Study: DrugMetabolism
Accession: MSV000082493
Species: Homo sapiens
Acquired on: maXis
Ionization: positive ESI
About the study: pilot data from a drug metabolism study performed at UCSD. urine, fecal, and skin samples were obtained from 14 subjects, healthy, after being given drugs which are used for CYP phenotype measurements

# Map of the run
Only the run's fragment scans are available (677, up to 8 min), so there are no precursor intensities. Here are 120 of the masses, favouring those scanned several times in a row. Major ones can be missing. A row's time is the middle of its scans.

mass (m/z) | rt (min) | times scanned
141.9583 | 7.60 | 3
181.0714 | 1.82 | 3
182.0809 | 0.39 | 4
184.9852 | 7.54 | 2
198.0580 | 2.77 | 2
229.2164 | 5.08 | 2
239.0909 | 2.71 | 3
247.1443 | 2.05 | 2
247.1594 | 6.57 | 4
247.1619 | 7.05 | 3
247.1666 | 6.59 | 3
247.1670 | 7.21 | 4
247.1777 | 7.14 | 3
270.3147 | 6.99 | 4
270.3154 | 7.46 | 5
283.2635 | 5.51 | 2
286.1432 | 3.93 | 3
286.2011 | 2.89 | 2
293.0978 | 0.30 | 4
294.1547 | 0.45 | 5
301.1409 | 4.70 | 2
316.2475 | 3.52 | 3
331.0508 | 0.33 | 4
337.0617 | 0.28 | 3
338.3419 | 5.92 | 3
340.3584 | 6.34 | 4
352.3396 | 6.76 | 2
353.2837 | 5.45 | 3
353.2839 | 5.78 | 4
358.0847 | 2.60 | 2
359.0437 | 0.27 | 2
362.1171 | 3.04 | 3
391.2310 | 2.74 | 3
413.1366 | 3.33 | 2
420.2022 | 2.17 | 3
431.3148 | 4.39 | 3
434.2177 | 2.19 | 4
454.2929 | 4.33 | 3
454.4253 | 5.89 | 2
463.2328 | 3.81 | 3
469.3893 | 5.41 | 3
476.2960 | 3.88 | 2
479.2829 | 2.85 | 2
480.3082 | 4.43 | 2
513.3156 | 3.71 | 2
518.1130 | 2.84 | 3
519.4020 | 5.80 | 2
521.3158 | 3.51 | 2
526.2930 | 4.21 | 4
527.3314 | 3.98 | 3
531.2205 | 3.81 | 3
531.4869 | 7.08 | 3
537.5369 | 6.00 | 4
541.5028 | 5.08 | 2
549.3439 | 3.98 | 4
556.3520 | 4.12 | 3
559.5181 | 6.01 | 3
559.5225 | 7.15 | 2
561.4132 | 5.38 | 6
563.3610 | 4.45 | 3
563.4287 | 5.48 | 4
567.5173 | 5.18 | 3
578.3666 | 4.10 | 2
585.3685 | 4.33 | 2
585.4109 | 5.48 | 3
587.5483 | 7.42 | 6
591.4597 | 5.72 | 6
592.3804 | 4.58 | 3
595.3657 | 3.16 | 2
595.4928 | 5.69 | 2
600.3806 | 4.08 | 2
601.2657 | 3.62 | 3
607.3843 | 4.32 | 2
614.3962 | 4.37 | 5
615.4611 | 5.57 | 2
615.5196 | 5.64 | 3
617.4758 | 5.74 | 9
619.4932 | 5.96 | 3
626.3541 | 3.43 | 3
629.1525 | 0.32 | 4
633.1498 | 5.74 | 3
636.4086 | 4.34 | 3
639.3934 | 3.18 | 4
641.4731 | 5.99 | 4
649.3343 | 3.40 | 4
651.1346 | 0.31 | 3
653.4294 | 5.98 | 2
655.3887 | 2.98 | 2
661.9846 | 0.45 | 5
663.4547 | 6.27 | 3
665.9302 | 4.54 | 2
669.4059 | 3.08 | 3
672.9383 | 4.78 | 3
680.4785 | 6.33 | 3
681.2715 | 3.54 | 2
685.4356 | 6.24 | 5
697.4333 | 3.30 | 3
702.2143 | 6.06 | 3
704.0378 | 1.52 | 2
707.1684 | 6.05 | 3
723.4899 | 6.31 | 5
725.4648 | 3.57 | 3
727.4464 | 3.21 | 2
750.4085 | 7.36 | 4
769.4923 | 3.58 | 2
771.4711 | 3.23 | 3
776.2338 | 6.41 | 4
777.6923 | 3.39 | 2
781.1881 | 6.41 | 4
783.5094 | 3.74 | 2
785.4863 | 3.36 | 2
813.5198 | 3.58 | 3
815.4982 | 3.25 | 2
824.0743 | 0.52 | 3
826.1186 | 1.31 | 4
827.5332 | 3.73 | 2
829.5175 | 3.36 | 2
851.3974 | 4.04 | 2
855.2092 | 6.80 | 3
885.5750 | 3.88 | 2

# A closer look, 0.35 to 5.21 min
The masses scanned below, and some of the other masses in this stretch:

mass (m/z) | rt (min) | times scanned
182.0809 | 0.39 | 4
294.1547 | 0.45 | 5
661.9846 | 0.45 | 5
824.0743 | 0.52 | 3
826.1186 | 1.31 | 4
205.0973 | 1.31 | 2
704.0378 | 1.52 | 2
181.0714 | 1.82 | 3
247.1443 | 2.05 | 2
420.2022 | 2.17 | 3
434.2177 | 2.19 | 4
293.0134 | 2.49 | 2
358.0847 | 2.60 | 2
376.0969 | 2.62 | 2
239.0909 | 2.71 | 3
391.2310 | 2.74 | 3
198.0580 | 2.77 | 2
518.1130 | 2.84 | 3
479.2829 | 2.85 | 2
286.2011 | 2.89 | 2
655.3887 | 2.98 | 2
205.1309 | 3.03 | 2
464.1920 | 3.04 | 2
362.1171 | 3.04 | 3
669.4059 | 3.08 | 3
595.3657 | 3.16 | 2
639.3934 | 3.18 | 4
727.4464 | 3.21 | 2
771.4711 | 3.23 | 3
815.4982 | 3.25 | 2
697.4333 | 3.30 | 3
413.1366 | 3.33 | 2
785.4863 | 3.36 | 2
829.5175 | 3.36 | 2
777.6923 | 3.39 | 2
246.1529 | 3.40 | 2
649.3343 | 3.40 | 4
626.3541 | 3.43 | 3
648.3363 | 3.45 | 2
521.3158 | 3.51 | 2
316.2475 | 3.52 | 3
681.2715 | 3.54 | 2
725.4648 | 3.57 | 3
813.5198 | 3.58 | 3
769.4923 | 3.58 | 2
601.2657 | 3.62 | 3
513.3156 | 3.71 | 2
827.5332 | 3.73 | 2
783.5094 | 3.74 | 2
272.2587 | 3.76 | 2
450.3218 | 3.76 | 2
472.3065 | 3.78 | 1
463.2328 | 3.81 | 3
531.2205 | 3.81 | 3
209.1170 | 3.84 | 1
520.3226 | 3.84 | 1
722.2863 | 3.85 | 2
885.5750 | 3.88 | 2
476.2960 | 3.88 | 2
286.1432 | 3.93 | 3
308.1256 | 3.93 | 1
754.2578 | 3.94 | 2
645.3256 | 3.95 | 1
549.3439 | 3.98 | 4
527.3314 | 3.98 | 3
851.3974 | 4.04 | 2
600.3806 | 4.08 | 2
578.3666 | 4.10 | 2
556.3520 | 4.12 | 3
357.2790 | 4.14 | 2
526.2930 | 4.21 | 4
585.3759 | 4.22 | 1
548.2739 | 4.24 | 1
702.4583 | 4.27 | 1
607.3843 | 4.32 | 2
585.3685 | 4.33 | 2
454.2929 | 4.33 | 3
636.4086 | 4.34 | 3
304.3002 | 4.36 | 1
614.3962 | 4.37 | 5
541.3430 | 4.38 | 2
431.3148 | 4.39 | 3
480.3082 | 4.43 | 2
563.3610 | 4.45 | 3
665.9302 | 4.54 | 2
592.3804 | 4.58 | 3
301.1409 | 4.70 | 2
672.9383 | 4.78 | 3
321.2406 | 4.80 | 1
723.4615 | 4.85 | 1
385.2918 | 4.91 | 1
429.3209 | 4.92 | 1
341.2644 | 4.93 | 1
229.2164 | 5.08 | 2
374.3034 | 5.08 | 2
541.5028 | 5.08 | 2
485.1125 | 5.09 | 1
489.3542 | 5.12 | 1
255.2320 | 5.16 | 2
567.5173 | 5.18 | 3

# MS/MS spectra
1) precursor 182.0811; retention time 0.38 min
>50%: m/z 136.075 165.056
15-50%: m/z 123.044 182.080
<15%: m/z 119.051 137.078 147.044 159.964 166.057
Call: Level 2: Tyrosine | C9H11NO3 | [M+H]+ | c1cc(CC(N)C(=O)O)ccc1O.
Fragment ions:
  123.044 C7H7O2+
  136.075 C8H10NO+
  147.044 C9H7O2+
  182.080 C9H12NO3+ precursor

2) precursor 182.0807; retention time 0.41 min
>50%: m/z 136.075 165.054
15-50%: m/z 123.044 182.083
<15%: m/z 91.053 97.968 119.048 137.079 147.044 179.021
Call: [M+H]+ of Tyrosine (C9H11NO3); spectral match. NC(Cc1ccc(O)cc1)C(=O)O.
Fragment ions:
  119.048 C8H7O+
  123.044 C7H7O2+
  136.075 C8H10NO+
  147.044 C9H7O2+
  165.054 C9H9O3+

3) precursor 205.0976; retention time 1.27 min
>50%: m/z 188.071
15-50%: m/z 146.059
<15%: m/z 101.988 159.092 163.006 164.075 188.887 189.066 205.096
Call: The ion is C11H13N2O2+. Estimated probability 1.00. Class: Indoles and derivatives.
Fragment ions:
  146.059 C9H8NO+
  159.092 C10H11N2+
  188.071 C11H10NO2+
  205.096 C11H13N2O2+ precursor

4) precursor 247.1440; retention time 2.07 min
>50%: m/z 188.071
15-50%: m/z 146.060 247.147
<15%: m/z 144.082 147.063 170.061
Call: The ion is C14H19N2O2+. Estimated probability 1.00.
Fragment ions:
  146.060 C9H8NO+
  188.071 C11H10NO2+

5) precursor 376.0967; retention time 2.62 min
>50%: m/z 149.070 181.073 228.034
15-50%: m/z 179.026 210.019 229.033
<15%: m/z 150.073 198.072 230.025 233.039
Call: C17H17N3O5S, [M+H]+, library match (level 2). SMILES c1cc2[nH]c(S(=O)Cc3ncc(C(=O)O)c(OC)c3C)nc2cc1OC.
Fragment ions:
  149.070 C8H9N2O+ (*c1nc2cc(OC)ccc2[nH]1)
  179.026 C8H7N2OS+
  229.033 C13H9O2S+
  230.025 C12H8NO2S+

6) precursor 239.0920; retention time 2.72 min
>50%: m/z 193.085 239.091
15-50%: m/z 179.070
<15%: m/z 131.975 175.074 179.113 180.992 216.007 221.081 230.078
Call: C12H15O5+; most likely C12H14O5 as [M+H]+. No structure assigned. Estimated probability 0.94.
Structure candidates for C12H14O5 [M+H]+, most likely first:
  3-carboxy-4-methyl-5-propylene-2-furanpropanoic acid, CC=Cc1oc(CCC(=O)O)c(C(=O)O)c1C, p=0.35
  3,4-dimethyl-5-carboxyethyl-2-furanacrylic acid, Cc1c(C=CC(=O)O)oc(CCC(=O)O)c1C, p=0.14
  CC1=CC(=O)C(CC(=O)O)(CC(=O)O)C(C)=C1, p=0.04
  CC1=CC=C(C)C(CC(=O)O)(CC(=O)O)C1=O, p=0.03
  not listed, p=0.44
Fragment ions:
  175.074 C11H11O2+
  179.070 C10H11O3+
  193.085 C11H13O3+
  221.081 C12H13O4+
  239.091 C12H15O5+ precursor

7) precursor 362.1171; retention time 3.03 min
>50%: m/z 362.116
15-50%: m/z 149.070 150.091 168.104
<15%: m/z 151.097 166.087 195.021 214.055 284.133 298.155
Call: Omeprazole sulfone, COc1ccc2nc(S(=O)(=O)Cc3ncc(C)c(OC)c3C)[nH]c2c1; C17H19N3O4S, [M+H]+. No standard was run. Estimated probability 0.91.
Structure candidates for C17H19N3O4S [M+H]+, most likely first:
  Omeprazole sulfone, COc1ccc2nc(S(=O)(=O)Cc3ncc(C)c(OC)c3C)[nH]c2c1, p=0.91
  not listed, p=0.09
Fragment ions:
  149.070 C8H9N2O+ (*c1nc2ccc(OC)cc2[nH]1)
  150.091 C9H12NO+ (*Cc1ncc(C)c(OC)c1C)
  298.155 C17H20N3O2+
  362.116 C17H20N3O4S+ precursor

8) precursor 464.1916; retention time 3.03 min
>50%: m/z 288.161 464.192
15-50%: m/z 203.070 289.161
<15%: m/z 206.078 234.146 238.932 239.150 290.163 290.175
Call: C23H30NO9+; most likely C23H29NO9 as [M+H]+. No structure assigned. Estimated probability 0.94.
Structure candidates for C23H29NO9 [M+H]+, most likely first:
  COc1cc(C=CC=CC(=O)N2CCCCC2)ccc1OC1OC(C(=O)O)C(O)C(O)C1O (in silico), p=0.20
  not listed, p=0.80
Fragment ions:
  203.070 C12H11O3+
  234.146 C14H20NO2+
  288.161 C17H22NO3+
  289.161 C14H25O6+
  290.175 C17H24NO3+
  464.192 C23H30NO9+ precursor

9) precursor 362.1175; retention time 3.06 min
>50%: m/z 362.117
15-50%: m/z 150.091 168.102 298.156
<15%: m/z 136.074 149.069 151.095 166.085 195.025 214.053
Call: Omeprazole sulfone, COc1ccc2nc(S(=O)(=O)Cc3ncc(C)c(OC)c3C)[nH]c2c1; C17H19N3O4S, [M+H]+. No standard was run. Estimated probability 0.93. Class: Benzimidazoles.
Structure candidates for C17H19N3O4S [M+H]+, most likely first:
  Omeprazole sulfone, COc1ccc2nc(S(=O)(=O)Cc3ncc(C)c(OC)c3C)[nH]c2c1, p=0.93
  not listed, p=0.07
Fragment ions:
  136.074 C8H10NO+ (*c1ncc(C)c(OC)c1C)
  149.069 C8H9N2O+ (*c1nc2ccc(OC)cc2[nH]1)
  150.091 C9H12NO+ (*Cc1ncc(C)c(OC)c1C)
  166.085 C9H12NO2+
  168.102 C9H14NO2+
  195.025 C13H7S+
  214.053 C9H12NO3S+ (*S(=O)(=O)Cc1ncc(C)c(OC)c1C)
  298.156 C17H20N3O2+
  362.117 C17H20N3O4S+ precursor

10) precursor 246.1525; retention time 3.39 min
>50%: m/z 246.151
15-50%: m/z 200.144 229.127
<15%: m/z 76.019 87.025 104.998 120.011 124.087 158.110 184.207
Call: Ion formula probably C12H24NO2S+. Estimated probability 0.62.
Fragment ions:
  87.025 C4H7S+
  120.011 C3H6NO2S+
  200.144 C11H22NS+
  229.127 C12H21O2S+
  246.151 C12H24NO2S+ precursor

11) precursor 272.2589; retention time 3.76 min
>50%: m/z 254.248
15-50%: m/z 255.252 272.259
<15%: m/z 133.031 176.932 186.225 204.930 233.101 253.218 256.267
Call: The ion is C16H34NO2+. This scan alone may not settle the call. Estimated probability 0.96.
Fragment ions:
  254.248 C16H32NO+
  272.259 C16H34NO2+ precursor

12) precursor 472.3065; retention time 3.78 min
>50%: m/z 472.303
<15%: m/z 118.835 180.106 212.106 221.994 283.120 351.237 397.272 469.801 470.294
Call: Ion formula probably C26H43NNaO5+. This ion alone may not settle the call.

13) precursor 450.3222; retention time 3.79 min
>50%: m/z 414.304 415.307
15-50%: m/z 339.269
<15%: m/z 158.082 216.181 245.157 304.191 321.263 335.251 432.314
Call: The ion is C26H44NO5+.

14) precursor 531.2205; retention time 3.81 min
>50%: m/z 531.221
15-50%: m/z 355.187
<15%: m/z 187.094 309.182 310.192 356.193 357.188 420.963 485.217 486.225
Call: C26H36NaO10+; most likely C26H36O10 as [M+Na]+. No structure assigned. Estimated probability 0.83.
Fragment ions:
  355.187 C20H28NaO4+
  485.217 C25H34NaO8+
  531.221 C26H36NaO10+ precursor

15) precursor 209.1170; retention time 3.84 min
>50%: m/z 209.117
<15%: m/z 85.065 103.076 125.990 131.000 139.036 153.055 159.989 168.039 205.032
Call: C12H17O3+; most likely C12H16O3 as [M+H]+. No structure assigned.

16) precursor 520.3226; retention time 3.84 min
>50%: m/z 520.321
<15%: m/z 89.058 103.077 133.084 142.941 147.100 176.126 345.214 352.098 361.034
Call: Fragments with one fitting formula: 89.058 C4H9O2+.

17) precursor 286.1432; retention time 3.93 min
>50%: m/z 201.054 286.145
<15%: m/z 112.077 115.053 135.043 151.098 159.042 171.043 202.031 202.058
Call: Level 2: Piperine | C17H19NO3 | [M+H]+ | c1cc(C=CC=CC(=O)N2CCCCC2)cc2c1OCO2.
Fragment ions:
  115.053 C9H7+
  135.043 C8H7O2+
  171.043 C11H7O2+
  201.054 C12H9O3+ (*C(=O)C=CC=Cc1ccc2c(c1)OCO2)
  286.145 C17H20NO3+ precursor

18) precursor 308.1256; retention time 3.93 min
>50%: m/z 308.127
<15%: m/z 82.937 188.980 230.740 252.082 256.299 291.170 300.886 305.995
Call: Appears at about the same time as scan 17, and the two masses fit one molecule, C17H19NO3, as [M+H]+ there and [M+Na]+ here. That would make the ion C17H19NNaO3+.

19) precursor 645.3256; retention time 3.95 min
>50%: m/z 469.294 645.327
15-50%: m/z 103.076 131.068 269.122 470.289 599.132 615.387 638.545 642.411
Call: Ion formula probably C33H50NaO11+. This scan alone may not settle the call.

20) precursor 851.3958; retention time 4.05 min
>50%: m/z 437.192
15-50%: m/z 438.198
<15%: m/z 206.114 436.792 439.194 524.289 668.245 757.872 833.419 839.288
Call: Ion formula probably C48H60NaO12+. This scan alone may not settle the call. Estimated probability 0.77.

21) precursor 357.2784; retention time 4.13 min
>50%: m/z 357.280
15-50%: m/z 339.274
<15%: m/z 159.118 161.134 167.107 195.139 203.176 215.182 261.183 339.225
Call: The ion is C24H37O2+. This scan alone may not settle the call.

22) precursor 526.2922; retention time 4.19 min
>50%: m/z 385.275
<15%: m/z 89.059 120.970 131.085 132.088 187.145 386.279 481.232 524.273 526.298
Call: Lipid: LPE 22:6 (C27H44NO7P, [M+H]+). The chain is known only by its carbons and double bonds.
Fragment ions:
  120.970 C2H2O4P+
  131.085 C10H11+
  385.275 C25H37O3+
  481.232 C25H38O7P+

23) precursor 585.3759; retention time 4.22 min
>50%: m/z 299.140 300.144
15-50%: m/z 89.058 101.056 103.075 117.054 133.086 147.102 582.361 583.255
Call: Fragments with one fitting formula: 117.054 C5H9O3+, 89.058 C4H9O2+.

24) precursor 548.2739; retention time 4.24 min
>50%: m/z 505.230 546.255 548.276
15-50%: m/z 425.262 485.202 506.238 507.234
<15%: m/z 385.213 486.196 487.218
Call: Comes out with scan 22, and together they fit one molecule, C27H44NO7P, as [M+H]+ there and [M+Na]+ here. A weak lead: LPE 22:6, C27H44NO7P, [M+Na]+. This scan alone may not settle the call. Estimated probability 0.58.
Fragment ions:
  487.218 C25H37NaO6P+
  505.230 C25H39NaO7P+
  548.276 C27H44NNaO7P+ precursor

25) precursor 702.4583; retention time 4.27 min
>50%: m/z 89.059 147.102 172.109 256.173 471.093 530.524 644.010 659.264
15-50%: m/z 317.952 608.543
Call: Fragments with one fitting formula: 89.059 C4H9O2+.

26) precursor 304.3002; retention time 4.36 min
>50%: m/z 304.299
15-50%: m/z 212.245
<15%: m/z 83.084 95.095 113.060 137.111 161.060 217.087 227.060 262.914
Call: The ion is C21H38N+. This scan alone may not settle the call.

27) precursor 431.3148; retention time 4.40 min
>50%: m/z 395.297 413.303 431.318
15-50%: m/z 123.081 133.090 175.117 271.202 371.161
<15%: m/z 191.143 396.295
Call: Ion formula probably C27H43O4+.

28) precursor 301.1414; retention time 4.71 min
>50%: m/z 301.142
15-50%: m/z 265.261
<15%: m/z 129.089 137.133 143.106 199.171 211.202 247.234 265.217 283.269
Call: Ion formula probably C16H22NaO4+. This scan alone may not settle the call.

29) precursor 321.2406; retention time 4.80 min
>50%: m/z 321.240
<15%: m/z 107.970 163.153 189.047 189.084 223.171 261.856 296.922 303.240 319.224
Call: Ion formula probably C20H33O3+. This scan alone may not settle the call.

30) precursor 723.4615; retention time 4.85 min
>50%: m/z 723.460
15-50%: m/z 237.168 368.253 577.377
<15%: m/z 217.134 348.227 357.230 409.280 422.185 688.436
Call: Ion formula probably C35H72KO12+. This ion alone may not settle the call.

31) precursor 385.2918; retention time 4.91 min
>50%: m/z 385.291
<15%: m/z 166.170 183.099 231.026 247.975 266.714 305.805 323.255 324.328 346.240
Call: The ion is C20H42NaO5+. This ion alone may not settle the call.

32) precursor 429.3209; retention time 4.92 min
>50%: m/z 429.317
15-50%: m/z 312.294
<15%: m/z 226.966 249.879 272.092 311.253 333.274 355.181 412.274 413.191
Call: Ion formula probably C24H45O6+. This scan alone may not settle the call.

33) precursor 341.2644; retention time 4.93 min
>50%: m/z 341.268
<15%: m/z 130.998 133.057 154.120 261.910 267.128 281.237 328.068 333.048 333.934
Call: The ion is C18H38NaO4+. This ion alone may not settle the call.

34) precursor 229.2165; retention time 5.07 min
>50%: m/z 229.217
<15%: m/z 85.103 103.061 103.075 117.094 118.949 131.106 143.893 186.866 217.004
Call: C14H29O2+; most likely C14H28O2 as [M+H]+. No structure assigned.

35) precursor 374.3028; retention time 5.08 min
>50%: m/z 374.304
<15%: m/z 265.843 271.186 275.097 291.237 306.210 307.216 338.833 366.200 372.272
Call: The ion is C22H41NNaO2+. This ion alone may not settle the call.

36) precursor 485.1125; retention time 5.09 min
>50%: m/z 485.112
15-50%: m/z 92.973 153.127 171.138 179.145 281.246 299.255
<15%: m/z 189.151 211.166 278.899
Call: The ion is C23H21F3N2NaO3S+. This ion alone may not settle the call.

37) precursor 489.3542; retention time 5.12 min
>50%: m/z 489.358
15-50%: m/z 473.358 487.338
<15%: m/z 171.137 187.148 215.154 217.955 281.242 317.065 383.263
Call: Ion formula probably C30H49O5+. This scan alone may not settle the call.

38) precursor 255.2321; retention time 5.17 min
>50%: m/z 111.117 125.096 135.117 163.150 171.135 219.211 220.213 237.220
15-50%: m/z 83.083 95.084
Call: The ion is C16H31O2+.

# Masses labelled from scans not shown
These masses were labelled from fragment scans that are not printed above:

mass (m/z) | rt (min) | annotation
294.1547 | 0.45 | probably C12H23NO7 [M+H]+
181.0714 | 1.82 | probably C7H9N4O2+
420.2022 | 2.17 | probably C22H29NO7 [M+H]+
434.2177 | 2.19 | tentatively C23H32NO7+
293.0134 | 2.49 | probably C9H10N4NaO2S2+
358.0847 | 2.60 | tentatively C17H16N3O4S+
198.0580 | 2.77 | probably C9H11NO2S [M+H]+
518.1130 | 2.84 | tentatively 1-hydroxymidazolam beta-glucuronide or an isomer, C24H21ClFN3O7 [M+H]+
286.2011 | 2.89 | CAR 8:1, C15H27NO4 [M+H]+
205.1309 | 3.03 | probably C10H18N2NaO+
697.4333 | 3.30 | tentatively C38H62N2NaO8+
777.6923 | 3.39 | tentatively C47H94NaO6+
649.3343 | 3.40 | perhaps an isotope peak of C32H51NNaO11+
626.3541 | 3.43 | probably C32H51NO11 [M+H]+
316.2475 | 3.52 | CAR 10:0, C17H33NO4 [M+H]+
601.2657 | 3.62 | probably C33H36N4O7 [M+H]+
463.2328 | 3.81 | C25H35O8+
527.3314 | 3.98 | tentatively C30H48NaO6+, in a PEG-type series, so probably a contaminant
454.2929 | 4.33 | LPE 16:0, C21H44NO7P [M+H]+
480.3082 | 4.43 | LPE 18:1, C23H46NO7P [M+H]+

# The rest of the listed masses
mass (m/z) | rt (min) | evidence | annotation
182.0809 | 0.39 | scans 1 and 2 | putatively Tyrosine, C9H11NO3 [M+H]+
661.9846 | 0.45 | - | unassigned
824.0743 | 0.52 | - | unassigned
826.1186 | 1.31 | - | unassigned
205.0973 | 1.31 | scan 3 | C11H13N2O2+
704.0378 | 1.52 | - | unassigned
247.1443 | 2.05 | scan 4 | C14H19N2O2+
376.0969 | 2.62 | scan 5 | putatively COc1ccc2[nH]c(S(=O)Cc3ncc(C(=O)O)c(OC)c3C)nc2c1, C17H17N3O5S [M+H]+
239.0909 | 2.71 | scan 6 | probably C12H14O5 [M+H]+
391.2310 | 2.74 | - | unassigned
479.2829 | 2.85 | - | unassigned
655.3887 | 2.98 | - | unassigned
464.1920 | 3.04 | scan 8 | probably C23H29NO9 [M+H]+
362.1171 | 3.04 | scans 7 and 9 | Omeprazole sulfone, C17H19N3O4S [M+H]+
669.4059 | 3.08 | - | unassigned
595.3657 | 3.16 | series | probably an ethoxylated polymer, in a series with steps of C2H4O
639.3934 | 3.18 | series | probably an ethoxylated polymer, in a series with steps of C2H4O
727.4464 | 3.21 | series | probably an ethoxylated polymer, in a series with steps of C2H4O
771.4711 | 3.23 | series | probably an ethoxylated polymer, in a series with steps of C2H4O
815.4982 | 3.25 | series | probably an ethoxylated polymer, in a series with steps of C2H4O
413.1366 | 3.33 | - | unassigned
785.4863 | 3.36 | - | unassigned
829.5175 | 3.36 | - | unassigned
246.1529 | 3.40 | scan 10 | tentatively C12H24NO2S+
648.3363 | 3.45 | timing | probably [M+Na]+ of the molecule that gives 626.3541 (C32H51NO11)
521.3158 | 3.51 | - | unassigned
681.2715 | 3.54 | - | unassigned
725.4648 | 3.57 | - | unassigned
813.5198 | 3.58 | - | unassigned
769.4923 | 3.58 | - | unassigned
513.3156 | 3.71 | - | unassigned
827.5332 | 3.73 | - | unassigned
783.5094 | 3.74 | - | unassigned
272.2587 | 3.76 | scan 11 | probably C16H34NO2+
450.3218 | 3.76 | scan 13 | probably C26H44NO5+
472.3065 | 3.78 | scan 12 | tentatively C26H43NNaO5+
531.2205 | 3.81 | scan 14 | probably C26H36O10 [M+Na]+
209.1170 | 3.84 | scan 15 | probably C12H16O3 [M+H]+
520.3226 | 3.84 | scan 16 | unassigned
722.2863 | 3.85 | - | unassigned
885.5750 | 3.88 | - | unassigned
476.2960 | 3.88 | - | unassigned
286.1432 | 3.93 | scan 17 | putatively Piperine, C17H19NO3 [M+H]+
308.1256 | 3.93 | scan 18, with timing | probably [M+Na]+ of the molecule that gives 286.1432 (putatively Piperine)
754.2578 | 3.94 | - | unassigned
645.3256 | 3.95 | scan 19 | tentatively C33H50NaO11+
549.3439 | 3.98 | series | probably an ethoxylated polymer, in a series with steps of C2H4O
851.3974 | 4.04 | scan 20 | tentatively C48H60NaO12+
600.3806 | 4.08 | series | probably an ethoxylated polymer, in a series with steps of C2H4O
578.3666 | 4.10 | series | probably an ethoxylated polymer, in a series with steps of C2H4O
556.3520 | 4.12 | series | probably an ethoxylated polymer, in a series with steps of C2H4O
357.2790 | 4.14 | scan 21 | probably C24H37O2+
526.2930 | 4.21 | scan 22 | LPE 22:6, C27H44NO7P [M+H]+
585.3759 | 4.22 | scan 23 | unassigned
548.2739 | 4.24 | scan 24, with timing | probably [M+Na]+ of the molecule that gives 526.2930 (LPE 22:6)
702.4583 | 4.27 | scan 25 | unassigned
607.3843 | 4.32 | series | probably an ethoxylated polymer, in a series with steps of C2H4O
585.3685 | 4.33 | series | probably an ethoxylated polymer, in a series with steps of C2H4O
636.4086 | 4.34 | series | probably an ethoxylated polymer, in a series with steps of C2H4O
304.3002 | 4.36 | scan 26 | probably C21H38N+
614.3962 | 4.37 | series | probably an ethoxylated polymer, in a series with steps of C2H4O
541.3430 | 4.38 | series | probably an ethoxylated polymer, in a series with steps of C2H4O
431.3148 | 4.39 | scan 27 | tentatively C27H43O4+
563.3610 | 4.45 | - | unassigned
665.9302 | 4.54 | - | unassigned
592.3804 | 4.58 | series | probably an ethoxylated polymer, in a series with steps of C2H4O
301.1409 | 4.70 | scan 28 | tentatively C16H22NaO4+
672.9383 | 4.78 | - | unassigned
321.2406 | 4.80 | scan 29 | tentatively C20H33O3+
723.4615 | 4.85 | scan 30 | tentatively C35H72KO12+
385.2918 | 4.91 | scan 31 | probably C20H42NaO5+
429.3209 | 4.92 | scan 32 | tentatively C24H45O6+
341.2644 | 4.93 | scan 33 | probably C18H38NaO4+
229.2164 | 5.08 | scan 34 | probably C14H28O2 [M+H]+
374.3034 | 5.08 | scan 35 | probably C22H41NNaO2+
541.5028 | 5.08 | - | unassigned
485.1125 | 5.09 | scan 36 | probably C23H21F3N2NaO3S+
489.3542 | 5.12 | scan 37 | tentatively C30H49O5+
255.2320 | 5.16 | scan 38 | probably C16H31O2+
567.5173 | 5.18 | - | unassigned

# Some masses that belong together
- At 3.43 min, 2 masses probably come from one molecule, C32H51NO11: 626.3541 [M+H]+ and 648.3363 [M+Na]+.
- At 3.93 min, 2 masses probably come from one molecule, putatively Piperine (C17H19NO3): 286.1432 [M+H]+ and 308.1256 [M+Na]+.
- At 4.21 min, 2 masses probably come from one molecule, LPE 22:6 (C27H44NO7P): 526.2930 [M+H]+ and 548.2739 [M+Na]+.